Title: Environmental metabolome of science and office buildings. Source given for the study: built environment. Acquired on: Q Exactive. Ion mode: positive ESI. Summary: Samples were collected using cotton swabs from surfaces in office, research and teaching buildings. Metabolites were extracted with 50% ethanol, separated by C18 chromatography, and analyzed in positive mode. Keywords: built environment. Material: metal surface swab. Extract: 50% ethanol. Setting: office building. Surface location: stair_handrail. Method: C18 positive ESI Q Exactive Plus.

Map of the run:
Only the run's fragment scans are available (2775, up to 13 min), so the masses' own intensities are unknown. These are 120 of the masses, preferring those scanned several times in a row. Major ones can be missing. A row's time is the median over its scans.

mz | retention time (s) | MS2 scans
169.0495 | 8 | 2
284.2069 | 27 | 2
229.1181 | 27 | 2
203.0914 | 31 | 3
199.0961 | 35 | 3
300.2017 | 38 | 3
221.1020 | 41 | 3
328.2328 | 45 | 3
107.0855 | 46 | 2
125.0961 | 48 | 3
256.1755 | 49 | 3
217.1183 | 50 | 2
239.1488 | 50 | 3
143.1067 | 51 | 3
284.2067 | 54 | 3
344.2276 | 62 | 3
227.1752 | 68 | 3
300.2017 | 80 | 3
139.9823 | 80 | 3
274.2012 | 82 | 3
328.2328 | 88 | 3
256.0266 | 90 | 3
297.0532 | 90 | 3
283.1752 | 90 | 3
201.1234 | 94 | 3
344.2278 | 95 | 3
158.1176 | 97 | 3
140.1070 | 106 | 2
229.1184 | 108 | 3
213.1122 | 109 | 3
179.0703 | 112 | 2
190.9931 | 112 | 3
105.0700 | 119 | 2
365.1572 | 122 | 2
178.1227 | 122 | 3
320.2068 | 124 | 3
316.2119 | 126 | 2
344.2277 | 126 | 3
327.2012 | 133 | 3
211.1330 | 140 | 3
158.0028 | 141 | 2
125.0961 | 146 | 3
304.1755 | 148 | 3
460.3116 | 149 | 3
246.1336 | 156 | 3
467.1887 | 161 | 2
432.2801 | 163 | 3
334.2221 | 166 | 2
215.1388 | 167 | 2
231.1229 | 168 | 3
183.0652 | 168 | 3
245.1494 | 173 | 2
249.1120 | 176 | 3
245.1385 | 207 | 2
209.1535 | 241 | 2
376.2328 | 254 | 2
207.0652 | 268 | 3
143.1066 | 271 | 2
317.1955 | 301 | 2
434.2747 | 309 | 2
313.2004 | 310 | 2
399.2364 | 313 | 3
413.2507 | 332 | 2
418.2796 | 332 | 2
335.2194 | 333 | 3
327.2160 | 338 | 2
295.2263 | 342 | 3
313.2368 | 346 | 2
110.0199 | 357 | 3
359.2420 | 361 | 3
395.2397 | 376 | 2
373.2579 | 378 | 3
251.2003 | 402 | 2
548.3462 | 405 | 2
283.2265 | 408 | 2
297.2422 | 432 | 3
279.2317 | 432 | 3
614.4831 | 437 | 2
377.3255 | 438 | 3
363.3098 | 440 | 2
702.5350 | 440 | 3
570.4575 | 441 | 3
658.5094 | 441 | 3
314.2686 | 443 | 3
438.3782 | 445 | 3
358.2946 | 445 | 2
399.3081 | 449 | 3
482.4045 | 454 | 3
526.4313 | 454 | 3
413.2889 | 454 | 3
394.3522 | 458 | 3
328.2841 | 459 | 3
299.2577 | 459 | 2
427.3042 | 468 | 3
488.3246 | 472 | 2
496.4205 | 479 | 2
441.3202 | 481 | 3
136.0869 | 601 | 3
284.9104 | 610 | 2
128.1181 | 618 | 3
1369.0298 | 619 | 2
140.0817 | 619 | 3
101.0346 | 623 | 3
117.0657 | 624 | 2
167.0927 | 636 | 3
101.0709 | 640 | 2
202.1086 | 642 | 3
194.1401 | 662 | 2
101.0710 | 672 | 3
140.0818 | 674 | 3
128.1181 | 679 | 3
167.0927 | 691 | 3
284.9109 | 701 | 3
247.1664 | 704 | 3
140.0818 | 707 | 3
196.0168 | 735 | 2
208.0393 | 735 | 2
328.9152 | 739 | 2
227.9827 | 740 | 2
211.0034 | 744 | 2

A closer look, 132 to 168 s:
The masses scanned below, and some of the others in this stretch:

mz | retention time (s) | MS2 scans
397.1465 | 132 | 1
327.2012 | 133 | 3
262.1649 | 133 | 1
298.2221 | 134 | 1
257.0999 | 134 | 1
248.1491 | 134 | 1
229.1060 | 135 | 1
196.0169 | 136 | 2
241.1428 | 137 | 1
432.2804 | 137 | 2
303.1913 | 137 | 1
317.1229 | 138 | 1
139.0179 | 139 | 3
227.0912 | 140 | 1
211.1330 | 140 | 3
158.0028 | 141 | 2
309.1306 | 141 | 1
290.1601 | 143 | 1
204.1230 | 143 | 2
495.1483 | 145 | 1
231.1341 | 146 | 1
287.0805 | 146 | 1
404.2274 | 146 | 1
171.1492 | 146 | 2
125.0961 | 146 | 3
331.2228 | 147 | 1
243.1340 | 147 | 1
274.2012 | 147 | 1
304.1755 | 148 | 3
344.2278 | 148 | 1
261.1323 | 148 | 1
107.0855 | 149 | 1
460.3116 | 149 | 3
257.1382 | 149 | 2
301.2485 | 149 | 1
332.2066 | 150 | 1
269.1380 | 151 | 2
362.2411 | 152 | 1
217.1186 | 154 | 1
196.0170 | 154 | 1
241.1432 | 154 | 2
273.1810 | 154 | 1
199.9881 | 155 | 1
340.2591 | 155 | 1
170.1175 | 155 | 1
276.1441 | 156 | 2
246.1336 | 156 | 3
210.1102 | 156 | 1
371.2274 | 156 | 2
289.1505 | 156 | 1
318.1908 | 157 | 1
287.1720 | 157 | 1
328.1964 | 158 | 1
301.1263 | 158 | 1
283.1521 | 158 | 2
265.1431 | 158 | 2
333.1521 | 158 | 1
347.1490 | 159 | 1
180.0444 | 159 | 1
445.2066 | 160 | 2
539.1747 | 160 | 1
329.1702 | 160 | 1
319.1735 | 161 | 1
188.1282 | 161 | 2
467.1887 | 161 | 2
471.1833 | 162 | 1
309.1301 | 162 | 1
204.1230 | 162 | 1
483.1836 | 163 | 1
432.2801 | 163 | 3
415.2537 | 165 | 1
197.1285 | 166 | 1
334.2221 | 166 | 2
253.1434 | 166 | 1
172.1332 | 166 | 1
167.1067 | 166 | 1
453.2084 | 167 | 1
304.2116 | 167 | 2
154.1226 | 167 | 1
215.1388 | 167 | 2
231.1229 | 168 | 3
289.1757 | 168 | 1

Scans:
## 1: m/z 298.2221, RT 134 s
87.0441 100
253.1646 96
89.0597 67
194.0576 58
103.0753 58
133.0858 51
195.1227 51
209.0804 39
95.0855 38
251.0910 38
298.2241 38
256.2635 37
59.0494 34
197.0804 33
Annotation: Composition C13H32NO6+; not identified further.
Fragment ions: 298.2241 precursor; 253.1646 C11H25O6+; 195.1227 C8H19O5+; 133.0858 C6H13O3+; 103.0753 C5H11O2+; 95.0855 C7H11+; 89.0597 C4H9O2+; 87.0441 C4H7O2+; 59.0494 C3H7O+

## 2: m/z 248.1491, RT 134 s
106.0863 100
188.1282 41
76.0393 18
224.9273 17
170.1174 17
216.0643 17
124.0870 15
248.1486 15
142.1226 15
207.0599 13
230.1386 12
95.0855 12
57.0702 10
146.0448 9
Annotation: C11H22NO5+; most likely C11H21NO5 as [M+H]+. No structure assigned.
Fragment ions: 248.1486 precursor; 230.1386 C11H20NO4+; 188.1282 C9H18NO3+; 170.1174 C9H16NO2+; 146.0448 C5H8NO4+; 142.1226 C8H16NO+; 106.0863 C4H12NO2+; 95.0855 C7H11+; 76.0393 C2H6NO2+; 57.0702 C4H9+

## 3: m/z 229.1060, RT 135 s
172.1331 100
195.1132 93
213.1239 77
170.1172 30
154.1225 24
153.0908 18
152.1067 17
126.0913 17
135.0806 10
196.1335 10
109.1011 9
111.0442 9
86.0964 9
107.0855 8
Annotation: Low-mass fragments fit 152.1067 C9H14NO+, 135.0806 C9H11O+, 126.0913 C7H12NO+, 111.0442 C6H7O2+, 109.1011 C8H13+, 107.0855 C8H11+, 86.0964 C5H12N+.

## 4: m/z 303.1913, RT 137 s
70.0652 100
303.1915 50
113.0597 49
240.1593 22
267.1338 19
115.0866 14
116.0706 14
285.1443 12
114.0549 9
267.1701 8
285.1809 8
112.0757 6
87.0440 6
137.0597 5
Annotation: Tentatively 9-[[(1S)-4-amino-1-carboxybutyl]amino]-9-oxononanoic acid, NCCCC(NC(=O)CCCCCCCC(=O)O)C(=O)O or a related isomer (C14H26N2O5, [M+H]+). Class: Carboxylic acids and derivatives.
Candidates for C14H26N2O5 [M+H]+, with the chance of each: 9-[[(1S)-4-amino-1-carboxybutyl]amino]-9-oxononanoic acid, NCCCC(NC(=O)CCCCCCCC(=O)O)C(=O)O 0.32; something else 0.68
Fragment ions: 303.1915 precursor; 285.1809 C14H25N2O4+; 267.1701 C14H23N2O3+; 240.1593 C13H22NO3+; 137.0597 C8H9O2+; 116.0706 C5H10NO2+; 115.0866 C5H11N2O+; 114.0549 C5H8NO2+; 113.0597 C6H9O2+; 112.0757 C6H10NO+; 87.0440 C4H7O2+; 70.0652 C4H8N+

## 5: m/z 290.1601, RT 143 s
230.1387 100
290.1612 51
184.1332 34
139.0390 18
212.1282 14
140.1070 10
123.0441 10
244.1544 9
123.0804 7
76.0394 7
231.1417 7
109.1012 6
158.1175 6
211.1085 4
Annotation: C13H24NO6+; most likely C13H23NO6 as [M+H]+. No structure assigned. Class: Carboxylic acids and derivatives.
Fragment ions: 290.1612 precursor; 244.1544 C12H22NO4+; 230.1387 C11H20NO4+; 212.1282 C11H18NO3+; 184.1332 C10H18NO2+; 158.1175 C8H16NO2+; 140.1070 C8H14NO+; 139.0390 C7H7O3+; 123.0804 C8H11O+; 123.0441 C7H7O2+; 109.1012 C8H13+; 76.0394 C2H6NO2+

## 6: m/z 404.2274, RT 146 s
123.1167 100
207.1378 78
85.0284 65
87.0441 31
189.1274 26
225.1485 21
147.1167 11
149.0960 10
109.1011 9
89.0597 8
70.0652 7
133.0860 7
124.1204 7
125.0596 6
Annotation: Composition C19H34NO8+; not identified further. Class: Prenol lipids.
Fragment ions: 225.1485 C13H21O3+; 207.1378 C13H19O2+; 189.1274 C13H17O+; 149.0960 C10H13O+; 147.1167 C11H15+; 133.0860 C6H13O3+; 125.0596 C7H9O2+; 123.1167 C9H15+; 109.1011 C8H13+; 89.0597 C4H9O2+; 87.0441 C4H7O2+; 85.0284 C4H5O2+

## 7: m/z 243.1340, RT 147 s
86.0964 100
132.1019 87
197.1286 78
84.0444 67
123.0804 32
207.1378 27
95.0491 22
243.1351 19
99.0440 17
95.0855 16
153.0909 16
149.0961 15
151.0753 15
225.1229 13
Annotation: C11H19N2O4+; most likely C11H18N2O4 as [M+H]+. No structure assigned. Class: Carboxylic acids and derivatives.
Candidates for C11H18N2O4 [M+H]+, with the chance of each: Pyroglutamylleucine, CC(C)CC(NC(=O)C1CCC(=O)N1)C(=O)O 0.13; CC(C)CC1NC(=O)C(CCC(=O)O)NC1=O 0.03; something else 0.84
Fragment ions: 243.1351 precursor; 225.1229 C11H17N2O3+; 197.1286 C10H17N2O2+; 153.0909 C9H13O2+; 151.0753 C9H11O2+; 149.0961 C10H13O+; 132.1019 C6H14NO2+; 123.0804 C8H11O+; 99.0440 C5H7O2+; 95.0855 C7H11+; 95.0491 C6H7O+; 86.0964 C5H12N+; 84.0444 C4H6NO+

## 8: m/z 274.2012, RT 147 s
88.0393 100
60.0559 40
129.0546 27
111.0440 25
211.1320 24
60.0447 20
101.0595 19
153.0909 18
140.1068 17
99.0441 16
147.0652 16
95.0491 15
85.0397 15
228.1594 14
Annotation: Best ion formula, uncertain: C14H28NO4+.
Candidates for C14H27NO4 [M+H]+, with the chance of each: Ser-C11:0, CCCCCCCCCCC(=O)NC(CO)C(=O)O (in silico) 0.12; something else 0.88
Fragment ions: 228.1594 C12H22NO3+; 211.1320 C12H19O3+; 147.0652 C6H11O4+; 140.1068 C8H14NO+; 129.0546 C6H9O3+; 111.0440 C6H7O2+; 101.0595 C5H9O2+; 99.0441 C5H7O2+; 95.0491 C6H7O+; 88.0393 C3H6NO2+; 60.0447 C2H6NO+

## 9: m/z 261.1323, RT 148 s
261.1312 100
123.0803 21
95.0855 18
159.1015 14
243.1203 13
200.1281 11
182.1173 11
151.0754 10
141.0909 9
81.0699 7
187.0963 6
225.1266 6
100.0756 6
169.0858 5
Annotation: Neutral losses: C6H12O6 to 81.0699. Low-mass fragments fit 159.1015 C8H15O3+, 141.0909 C8H13O2+, 123.0803 C8H11O+, 100.0756 C5H10NO+, 95.0855 C7H11+, 81.0699 C6H9+.

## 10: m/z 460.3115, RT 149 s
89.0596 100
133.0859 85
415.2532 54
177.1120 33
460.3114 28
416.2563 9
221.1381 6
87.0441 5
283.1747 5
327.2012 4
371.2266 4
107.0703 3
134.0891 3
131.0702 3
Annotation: Tentatively PEG-10EO, CCOCCOCCOCCOCCOCCOCCOCCOCCOCCO (C20H42O10, [M+NH4]+). Class: Organooxygen compounds.
Candidates for C20H42O10 [M+NH4]+, with the chance of each: PEG-10EO, CCOCCOCCOCCOCCOCCOCCOCCOCCOCCO 0.55; something else 0.45
Fragment ions: 460.3114 precursor; 415.2532 C18H39O10+; 327.2012 C14H31O8+; 283.1747 C12H27O7+; 221.1381 C10H21O5+; 177.1120 C8H17O4+; 133.0859 C6H13O3+; 89.0596 C4H9O2+; 87.0441 C4H7O2+

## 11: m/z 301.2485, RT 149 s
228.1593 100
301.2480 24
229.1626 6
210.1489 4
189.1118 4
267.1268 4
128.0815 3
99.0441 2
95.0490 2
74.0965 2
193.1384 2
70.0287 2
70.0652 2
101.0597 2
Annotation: Ranked ion formulas (unconfirmed): C16H33N2O3+, score 0.23.

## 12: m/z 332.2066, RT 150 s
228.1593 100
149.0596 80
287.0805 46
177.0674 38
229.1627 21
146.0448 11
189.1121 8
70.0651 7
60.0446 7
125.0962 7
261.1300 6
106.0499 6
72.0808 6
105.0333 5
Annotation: Low-mass fragments fit 146.0448 C5H8NO4+, 125.0962 C8H13O+, 106.0499 C3H8NO3+, 72.0808 C4H10N+, 70.0651 C4H8N+, 60.0446 C2H6NO+.

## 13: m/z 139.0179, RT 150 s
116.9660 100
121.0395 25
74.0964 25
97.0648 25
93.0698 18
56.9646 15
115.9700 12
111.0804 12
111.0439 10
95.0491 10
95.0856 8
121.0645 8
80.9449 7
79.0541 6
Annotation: No confident match or formula.

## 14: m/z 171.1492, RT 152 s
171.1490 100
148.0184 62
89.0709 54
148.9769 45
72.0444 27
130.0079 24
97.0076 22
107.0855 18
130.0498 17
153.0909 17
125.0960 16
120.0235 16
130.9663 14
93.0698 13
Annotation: Best ion formula, uncertain: C9H19N2O+. This scan alone may not settle the call.

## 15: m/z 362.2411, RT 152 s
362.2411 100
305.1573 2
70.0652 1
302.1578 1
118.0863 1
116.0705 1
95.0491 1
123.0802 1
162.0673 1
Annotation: Low-mass fragments fit 123.0802 C8H11O+, 118.0863 C5H12NO2+, 116.0705 C5H10NO2+, 95.0491 C6H7O+, 70.0652 C4H8N+.

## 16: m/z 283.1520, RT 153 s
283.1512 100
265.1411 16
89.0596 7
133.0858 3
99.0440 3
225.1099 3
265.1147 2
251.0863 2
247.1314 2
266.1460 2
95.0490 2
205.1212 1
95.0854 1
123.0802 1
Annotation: Neutral losses: H2O to 265.1411, 2 H2O to 247.1314. Low-mass fragments fit 133.0858 C6H13O3+, 123.0802 C8H11O+, 99.0440 C5H7O2+, 95.0854 C7H11+, 95.0490 C6H7O+, 89.0596 C4H9O2+.

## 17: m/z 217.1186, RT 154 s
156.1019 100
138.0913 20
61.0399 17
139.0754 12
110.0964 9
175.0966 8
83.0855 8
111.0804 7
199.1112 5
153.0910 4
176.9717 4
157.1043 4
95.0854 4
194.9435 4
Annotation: C9H17N2O4+; most likely C9H16N2O4 as [M+H]+. No structure assigned.
Candidates for C9H16N2O4 [M+H]+, with the chance of each: NC(=O)NC(=O)CCCCCCC(=O)O (in silico) 0.21; something else 0.79
Fragment ions: 175.0966 C8H15O4+; 156.1019 C8H14NO2+; 139.0754 C8H11O2+; 138.0913 C8H12NO+; 111.0804 C7H11O+; 110.0964 C7H12N+; 83.0855 C6H11+

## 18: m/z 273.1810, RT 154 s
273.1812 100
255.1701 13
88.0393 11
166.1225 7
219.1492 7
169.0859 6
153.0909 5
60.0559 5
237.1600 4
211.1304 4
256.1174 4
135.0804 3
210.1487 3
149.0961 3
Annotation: C13H25N2O4+; most likely C13H24N2O4 as [M+H]+. No structure assigned. This scan alone may not settle the call.
Fragment ions: 273.1812 precursor; 255.1701 C13H23N2O3+; 237.1600 C13H21N2O2+; 219.1492 C13H19N2O+; 210.1487 C12H20NO2+; 169.0859 C9H13O3+; 166.1225 C10H16NO+; 153.0909 C9H13O2+; 149.0961 C10H13O+; 135.0804 C9H11O+; 88.0393 C3H6NO2+

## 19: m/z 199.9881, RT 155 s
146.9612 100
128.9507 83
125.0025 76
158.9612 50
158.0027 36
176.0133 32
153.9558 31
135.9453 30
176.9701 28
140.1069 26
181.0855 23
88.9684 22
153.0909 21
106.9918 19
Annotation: Reads as iron adduct ion (FeC5H8N2O3+).

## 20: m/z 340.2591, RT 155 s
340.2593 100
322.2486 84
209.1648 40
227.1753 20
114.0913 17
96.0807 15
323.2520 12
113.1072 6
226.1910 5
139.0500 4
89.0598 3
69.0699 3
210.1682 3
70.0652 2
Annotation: [M+H]+ of C18H33N3O3, probably O=C1CCCCCNC(=O)CCCCCNC(=O)CCCCCN1. Class: Lactams.
Candidates for C18H33N3O3 [M+H]+, with the chance of each: O=C1CCCCCNC(=O)CCCCCNC(=O)CCCCCN1 0.73; something else 0.27
Fragment ions: 340.2593 precursor; 322.2486 C18H32N3O2+; 227.1753 C12H23N2O2+; 226.1910 C12H24N3O+; 209.1648 C12H21N2O+; 139.0500 C6H7N2O2+; 114.0913 C6H12NO+; 113.1072 C6H13N2+; 96.0807 C6H10N+

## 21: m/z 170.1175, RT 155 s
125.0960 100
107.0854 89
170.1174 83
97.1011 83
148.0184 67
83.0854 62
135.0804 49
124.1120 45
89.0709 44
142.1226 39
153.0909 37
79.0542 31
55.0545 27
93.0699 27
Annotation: Composition C9H16NO2+; not identified further.
Fragment ions: 170.1174 precursor; 153.0909 C9H13O2+; 142.1226 C8H16NO+; 135.0804 C9H11O+; 125.0960 C8H13O+; 124.1120 C8H14N+; 107.0854 C8H11+; 97.1011 C7H13+; 93.0699 C7H9+; 83.0854 C6H11+; 79.0542 C6H7+; 55.0545 C4H7+

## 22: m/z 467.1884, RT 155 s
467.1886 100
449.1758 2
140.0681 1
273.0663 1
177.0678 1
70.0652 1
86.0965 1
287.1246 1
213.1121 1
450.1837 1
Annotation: Neutral losses: C6H12O6 to 287.1246. Low-mass fragments fit 86.0965 C5H12N+, 70.0652 C4H8N+.

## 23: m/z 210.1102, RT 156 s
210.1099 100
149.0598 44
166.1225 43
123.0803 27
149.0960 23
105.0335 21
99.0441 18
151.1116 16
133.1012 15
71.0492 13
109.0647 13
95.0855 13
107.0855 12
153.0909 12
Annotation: Composition C9H17NNaO3+; not identified further. Another ion of the same compound would help confirm this.
Fragment ions: 210.1099 precursor; 153.0909 C9H13O2+; 123.0803 C8H11O+; 109.0647 C7H9O+; 107.0855 C8H11+; 105.0335 C7H5O+; 99.0441 C5H7O2+; 95.0855 C7H11+; 71.0492 C4H7O+

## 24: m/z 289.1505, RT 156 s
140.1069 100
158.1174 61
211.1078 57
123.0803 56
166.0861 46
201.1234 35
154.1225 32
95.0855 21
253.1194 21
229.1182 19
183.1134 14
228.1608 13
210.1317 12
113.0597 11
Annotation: Low-mass fragments fit 158.1174 C8H16NO2+, 154.1225 C9H16NO+, 140.1069 C8H14NO+, 123.0803 C8H11O+, 113.0597 C6H9O2+, 95.0855 C7H11+. Ranked ion formulas (unconfirmed): C11H21N4O5+, score 0.35.

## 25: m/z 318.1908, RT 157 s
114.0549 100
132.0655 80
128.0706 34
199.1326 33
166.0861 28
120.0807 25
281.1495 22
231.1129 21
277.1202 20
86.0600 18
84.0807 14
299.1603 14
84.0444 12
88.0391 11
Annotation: Composition C15H28NO6+; not identified further.
Fragment ions: 199.1326 C11H19O3+; 166.0861 C9H12NO2+; 132.0655 C5H10NO3+; 128.0706 C6H10NO2+; 120.0807 C8H10N+; 114.0549 C5H8NO2+; 88.0391 C3H6NO2+; 86.0600 C4H8NO+; 84.0807 C5H10N+; 84.0444 C4H6NO+

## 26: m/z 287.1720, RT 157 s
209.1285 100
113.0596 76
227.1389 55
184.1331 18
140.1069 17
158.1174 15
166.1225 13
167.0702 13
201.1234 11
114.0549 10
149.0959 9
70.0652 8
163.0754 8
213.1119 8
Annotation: Low-mass fragments fit 166.1225 C10H16NO+, 158.1174 C8H16NO2+, 149.0959 C10H13O+, 140.1069 C8H14NO+, 114.0549 C5H8NO2+, 113.0596 C6H9O2+, 70.0652 C4H8N+. Ranked ion formulas (unconfirmed): C12H23N4O4+, score 0.08.

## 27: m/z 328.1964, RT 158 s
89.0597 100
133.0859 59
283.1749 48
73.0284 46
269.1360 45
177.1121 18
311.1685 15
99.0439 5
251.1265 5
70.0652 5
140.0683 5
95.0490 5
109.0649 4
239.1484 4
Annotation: [M+NH4]+ of C13H26O8, probably O=COCCOCCOCCOCCOCCOCCO. Class: Carboxylic acids and derivatives.
Candidates for C13H26O8 [M+NH4]+, with the chance of each: O=COCCOCCOCCOCCOCCOCCO 0.72; something else 0.28
Fragment ions: 283.1749 C12H27O7+; 177.1121 C8H17O4+ (piece *CCOCCOCCOCCO); 133.0859 C6H13O3+ (piece *CCOCCOCCO); 109.0649 C7H9O+; 99.0439 C5H7O2+; 95.0490 C6H7O+; 89.0597 C4H9O2+ (piece *CCOCCO); 73.0284 C3H5O2+

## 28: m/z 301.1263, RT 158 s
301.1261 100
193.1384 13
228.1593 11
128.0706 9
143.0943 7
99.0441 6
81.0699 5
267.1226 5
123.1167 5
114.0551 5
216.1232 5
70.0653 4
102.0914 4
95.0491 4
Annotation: Low-mass fragments fit 128.0706 C6H10NO2+, 123.1167 C9H15+, 114.0551 C5H8NO2+, 102.0914 C5H12NO+, 99.0441 C5H7O2+, 95.0491 C6H7O+, 81.0699 C6H9+, 70.0653 C4H8N+.

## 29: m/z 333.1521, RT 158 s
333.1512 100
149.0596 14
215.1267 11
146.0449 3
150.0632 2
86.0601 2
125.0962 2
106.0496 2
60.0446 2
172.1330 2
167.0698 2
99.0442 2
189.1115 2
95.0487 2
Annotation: Elutes with scan 27, and together they fit one molecule, C13H26O8, as [M+NH4]+ there and [M+Na]+ here. Going by this scan only: Low-mass fragments fit 172.1330 C9H18NO2+, 146.0449 C5H8NO4+, 125.0962 C8H13O+, 106.0496 C3H8NO3+, 99.0442 C5H7O2+, 95.0487 C6H7O+, 86.0601 C4H8NO+, 60.0446 C2H6NO+.

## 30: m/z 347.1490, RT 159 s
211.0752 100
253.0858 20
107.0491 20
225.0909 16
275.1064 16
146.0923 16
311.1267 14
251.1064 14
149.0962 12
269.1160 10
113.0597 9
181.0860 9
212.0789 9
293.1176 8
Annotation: Tentatively Oc1ccc2cc1-c1cc(ccc1O)CC(O)C(O)CC(O)C(O)C2 or a related isomer (C19H22O6, [M+H]+).
Candidates for C19H22O6 [M+H]+, with the chance of each: Oc1ccc2cc1-c1cc(ccc1O)CC(O)C(O)CC(O)C(O)C2 0.35; Oc1ccc2cc1-c1cc(ccc1O)CC(O)C(O)C(O)CC(O)C2 0.08; something else 0.57
Fragment ions: 311.1267 C19H19O4+; 293.1176 C19H17O3+; 275.1064 C19H15O2+; 269.1160 C17H17O3+; 253.0858 C16H13O3+; 251.1064 C17H15O2+; 225.0909 C15H13O2+; 211.0752 C14H11O2+; 181.0860 C10H13O3+; 149.0962 C10H13O+; 113.0597 C6H9O2+; 107.0491 C7H7O+

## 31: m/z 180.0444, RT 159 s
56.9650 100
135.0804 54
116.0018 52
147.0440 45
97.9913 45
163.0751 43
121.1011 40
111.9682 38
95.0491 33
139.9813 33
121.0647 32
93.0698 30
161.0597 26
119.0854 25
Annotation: Unknown.

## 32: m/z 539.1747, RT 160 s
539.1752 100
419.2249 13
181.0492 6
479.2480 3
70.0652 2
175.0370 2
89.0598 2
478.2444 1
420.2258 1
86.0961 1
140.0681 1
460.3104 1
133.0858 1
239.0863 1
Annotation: Low-mass fragments fit 133.0858 C6H13O3+, 89.0598 C4H9O2+, 86.0961 C5H12N+, 70.0652 C4H8N+.

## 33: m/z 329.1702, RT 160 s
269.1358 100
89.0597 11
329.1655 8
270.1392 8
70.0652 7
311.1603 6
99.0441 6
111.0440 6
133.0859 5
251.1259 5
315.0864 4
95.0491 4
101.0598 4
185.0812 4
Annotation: Best ion formula, uncertain: C15H25N2O6+. This scan alone may not settle the call.

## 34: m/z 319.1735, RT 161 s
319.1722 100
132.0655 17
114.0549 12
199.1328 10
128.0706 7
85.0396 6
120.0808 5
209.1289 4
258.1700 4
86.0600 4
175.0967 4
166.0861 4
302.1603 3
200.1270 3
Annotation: Low-mass fragments fit 132.0655 C5H10NO3+, 128.0706 C6H10NO2+, 120.0808 C8H10N+, 114.0549 C5H8NO2+, 86.0600 C4H8NO+, 85.0396 C3H5N2O+.

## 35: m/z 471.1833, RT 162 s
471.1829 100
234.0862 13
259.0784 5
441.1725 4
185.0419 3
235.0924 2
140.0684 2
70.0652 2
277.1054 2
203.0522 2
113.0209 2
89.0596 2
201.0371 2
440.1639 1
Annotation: Neutral losses: CH2O to 441.1725. Low-mass fragments fit 89.0596 C4H9O2+, 70.0652 C4H8N+.

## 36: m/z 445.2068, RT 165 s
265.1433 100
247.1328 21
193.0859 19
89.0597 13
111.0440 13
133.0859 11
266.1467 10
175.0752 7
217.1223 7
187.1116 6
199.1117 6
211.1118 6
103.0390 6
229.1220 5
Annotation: C21H32O10, [M+H]+: CC(C=CC1(O)C2(C)COC1(C)CC(OC1OC(CO)C(O)C(O)C1O)C2)=CC(=O)O or an isomer (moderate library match). Class: Lipids and lipid-like molecules / Prenol lipids.
Fragment ions: 265.1433 C15H21O4+; 247.1328 C15H19O3+; 229.1220 C15H17O2+; 217.1223 C14H17O2+; 211.1118 C15H15O+; 199.1117 C14H15O+; 193.0859 C11H13O3+; 187.1116 C13H15O+; 175.0752 C11H11O2+; 111.0440 C6H7O2+

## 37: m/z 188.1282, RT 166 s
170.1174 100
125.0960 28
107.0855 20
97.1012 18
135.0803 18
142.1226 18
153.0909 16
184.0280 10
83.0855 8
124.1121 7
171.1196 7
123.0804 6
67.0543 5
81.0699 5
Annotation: Tentatively 9-amino-9-oxononanoic acid, NC(=O)CCCCCCCC(=O)O (C9H17NO3, [M+H]+). Class: Fatty Acyls.
Candidates for C9H17NO3 [M+H]+, with the chance of each: 9-amino-9-oxononanoic acid, NC(=O)CCCCCCCC(=O)O 0.51; 8-amino-7-oxononanoic acid, CC(N)C(=O)CCCCCC(=O)O 0.07; 8-amino-2-methyl-8-oxooctanoic acid, CC(CCCCCC(N)=O)C(=O)O 0.05; something else 0.37
Fragment ions: 170.1174 C9H16NO2+; 153.0909 C9H13O2+; 142.1226 C8H16NO+; 135.0803 C9H11O+; 125.0960 C8H13O+; 124.1121 C8H14N+; 123.0804 C8H11O+; 107.0855 C8H11+; 97.1012 C7H13+; 83.0855 C6H11+; 81.0699 C6H9+; 67.0543 C5H7+

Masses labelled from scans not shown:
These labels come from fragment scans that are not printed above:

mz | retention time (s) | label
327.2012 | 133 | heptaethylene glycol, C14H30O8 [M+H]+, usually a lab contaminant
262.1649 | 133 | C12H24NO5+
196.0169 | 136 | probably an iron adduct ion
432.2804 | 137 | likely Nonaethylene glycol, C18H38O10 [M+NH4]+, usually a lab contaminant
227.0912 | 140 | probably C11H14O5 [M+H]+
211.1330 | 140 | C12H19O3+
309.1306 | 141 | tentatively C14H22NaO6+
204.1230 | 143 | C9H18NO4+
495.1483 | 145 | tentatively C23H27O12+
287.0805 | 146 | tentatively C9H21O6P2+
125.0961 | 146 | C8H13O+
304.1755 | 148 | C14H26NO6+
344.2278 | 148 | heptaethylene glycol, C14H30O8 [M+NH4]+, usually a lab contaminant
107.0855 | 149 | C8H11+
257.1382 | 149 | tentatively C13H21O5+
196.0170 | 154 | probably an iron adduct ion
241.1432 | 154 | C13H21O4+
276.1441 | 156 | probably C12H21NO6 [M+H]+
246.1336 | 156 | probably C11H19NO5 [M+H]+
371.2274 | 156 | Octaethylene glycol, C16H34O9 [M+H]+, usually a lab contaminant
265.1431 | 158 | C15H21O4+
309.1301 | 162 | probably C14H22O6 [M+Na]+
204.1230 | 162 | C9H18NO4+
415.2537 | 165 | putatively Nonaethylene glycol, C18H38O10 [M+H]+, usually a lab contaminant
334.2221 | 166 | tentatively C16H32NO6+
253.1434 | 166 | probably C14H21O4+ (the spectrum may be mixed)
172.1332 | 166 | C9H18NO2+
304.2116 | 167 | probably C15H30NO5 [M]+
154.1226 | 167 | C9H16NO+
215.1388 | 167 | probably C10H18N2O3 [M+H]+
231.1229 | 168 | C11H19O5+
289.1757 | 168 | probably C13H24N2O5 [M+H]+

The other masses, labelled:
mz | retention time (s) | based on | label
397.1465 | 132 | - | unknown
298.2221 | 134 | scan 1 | C13H32NO6+
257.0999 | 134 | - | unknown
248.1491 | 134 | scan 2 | probably C11H21NO5 [M+H]+
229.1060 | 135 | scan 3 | unknown
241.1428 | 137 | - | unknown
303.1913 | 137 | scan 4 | tentatively 9-[[(1S)-4-amino-1-carboxybutyl]amino]-9-oxononanoic acid or an isomer, C14H26N2O5 [M+H]+
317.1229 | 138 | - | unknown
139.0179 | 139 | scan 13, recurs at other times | unknown (perhaps background, or a peak's tail)
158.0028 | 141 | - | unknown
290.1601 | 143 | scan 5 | probably C13H23NO6 [M+H]+
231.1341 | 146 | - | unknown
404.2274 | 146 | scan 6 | C19H34NO8+
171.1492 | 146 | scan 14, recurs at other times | tentatively C9H19N2O+ (perhaps background, or a peak's tail)
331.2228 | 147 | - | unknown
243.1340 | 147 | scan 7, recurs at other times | probably C11H18N2O4 [M+H]+ (perhaps background, or a peak's tail)
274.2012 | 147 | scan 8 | tentatively C14H28NO4+
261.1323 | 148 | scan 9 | unknown
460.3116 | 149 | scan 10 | tentatively PEG-10EO, C20H42O10 [M+NH4]+, usually a lab contaminant
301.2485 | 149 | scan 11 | unknown
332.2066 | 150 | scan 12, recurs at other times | unknown (perhaps background, or a peak's tail)
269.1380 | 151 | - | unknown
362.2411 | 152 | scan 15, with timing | probably [M+Na]+ of the molecule that gives 340.2591 (likely O=C1CCCCCNC(=O)CCCCCNC(=O)CCCCCN1), usually a lab contaminant
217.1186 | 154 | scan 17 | probably C9H16N2O4 [M+H]+
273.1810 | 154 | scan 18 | probably C13H24N2O4 [M+H]+
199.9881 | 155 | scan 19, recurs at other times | probably an iron adduct ion (perhaps background, or a peak's tail)
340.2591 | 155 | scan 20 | likely O=C1CCCCCNC(=O)CCCCCNC(=O)CCCCCN1, C18H33N3O3 [M+H]+, usually a lab contaminant
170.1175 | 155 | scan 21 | C9H16NO2+
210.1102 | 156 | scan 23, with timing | probably [M+Na]+ of the molecule that gives 188.1282 (tentatively 9-amino-9-oxononanoic acid)
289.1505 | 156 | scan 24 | unknown
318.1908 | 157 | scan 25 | C15H28NO6+
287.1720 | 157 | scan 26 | unknown
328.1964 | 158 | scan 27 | likely O=COCCOCCOCCOCCOCCOCCO, C13H26O8 [M+NH4]+, usually a lab contaminant
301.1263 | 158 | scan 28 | unknown
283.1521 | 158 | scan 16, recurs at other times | unknown (perhaps background, or a peak's tail)
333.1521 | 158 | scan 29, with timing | probably [M+Na]+ of the molecule that gives 328.1964 (likely O=COCCOCCOCCOCCOCCOCCO), usually a lab contaminant
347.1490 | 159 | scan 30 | tentatively Oc1ccc2cc1-c1cc(ccc1O)CC(O)C(O)CC(O)C(O)C2 or an isomer, C19H22O6 [M+H]+
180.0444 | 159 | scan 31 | unknown
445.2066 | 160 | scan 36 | tentatively CC(C=CC1(O)C2(C)COC1(C)CC(OC1OC(CO)C(O)C(O)C1O)C2)=CC(=O)O or an isomer, C21H32O10 [M+H]+
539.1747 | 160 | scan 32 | unknown
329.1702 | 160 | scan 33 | tentatively C15H25N2O6+
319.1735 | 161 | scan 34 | unknown
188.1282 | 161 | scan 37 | tentatively 9-amino-9-oxononanoic acid, C9H17NO3 [M+H]+
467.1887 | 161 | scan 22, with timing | probably [M+Na]+ of the molecule that gives 445.2066 (C21H32O10)
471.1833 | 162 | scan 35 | unknown
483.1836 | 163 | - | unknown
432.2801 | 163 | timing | probably [M+NH4]+ of the molecule that gives 415.2537 (putatively Nonaethylene glycol), usually a lab contaminant
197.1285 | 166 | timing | probably [M+H-H2O]+ of the molecule that gives 215.1388 (C10H18N2O3)
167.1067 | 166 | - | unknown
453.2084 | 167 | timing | probably [M+K]+ of the molecule that gives 415.2537 (putatively Nonaethylene glycol), usually a lab contaminant

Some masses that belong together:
- At 155 s, 2 masses probably come from one molecule, likely O=C1CCCCCNC(=O)CCCCCNC(=O)CCCCCN1 (C18H33N3O3), usually a lab contaminant: 340.2591 [M+H]+ and 362.2411 [M+Na]+.
- At 158 s, 2 masses probably come from one molecule, likely O=COCCOCCOCCOCCOCCOCCO (C13H26O8), usually a lab contaminant: 328.1964 [M+NH4]+ and 333.1521 [M+Na]+.
- At 160 s, 2 masses probably come from one molecule, tentatively CC(C=CC1(O)C2(C)COC1(C)CC(OC1OC(CO)C(O)C(O)C1O)C2)=CC(=O)O or an isomer (C21H32O10): 445.2066 [M+H]+ and 467.1887 [M+Na]+.
- At 161 s, 2 masses probably come from one molecule, tentatively 9-amino-9-oxononanoic acid (C9H17NO3): 188.1282 [M+H]+ and 210.1102 [M+Na]+.
- At 165 s, 3 masses probably come from one molecule, putatively Nonaethylene glycol (C18H38O10), usually a lab contaminant: 415.2537 [M+H]+, 432.2801 [M+NH4]+ and 453.2084 [M+K]+.
- At 167 s, 2 masses probably come from one molecule, C10H18N2O3: 215.1388 [M+H]+ and 197.1285 [M+H-H2O]+.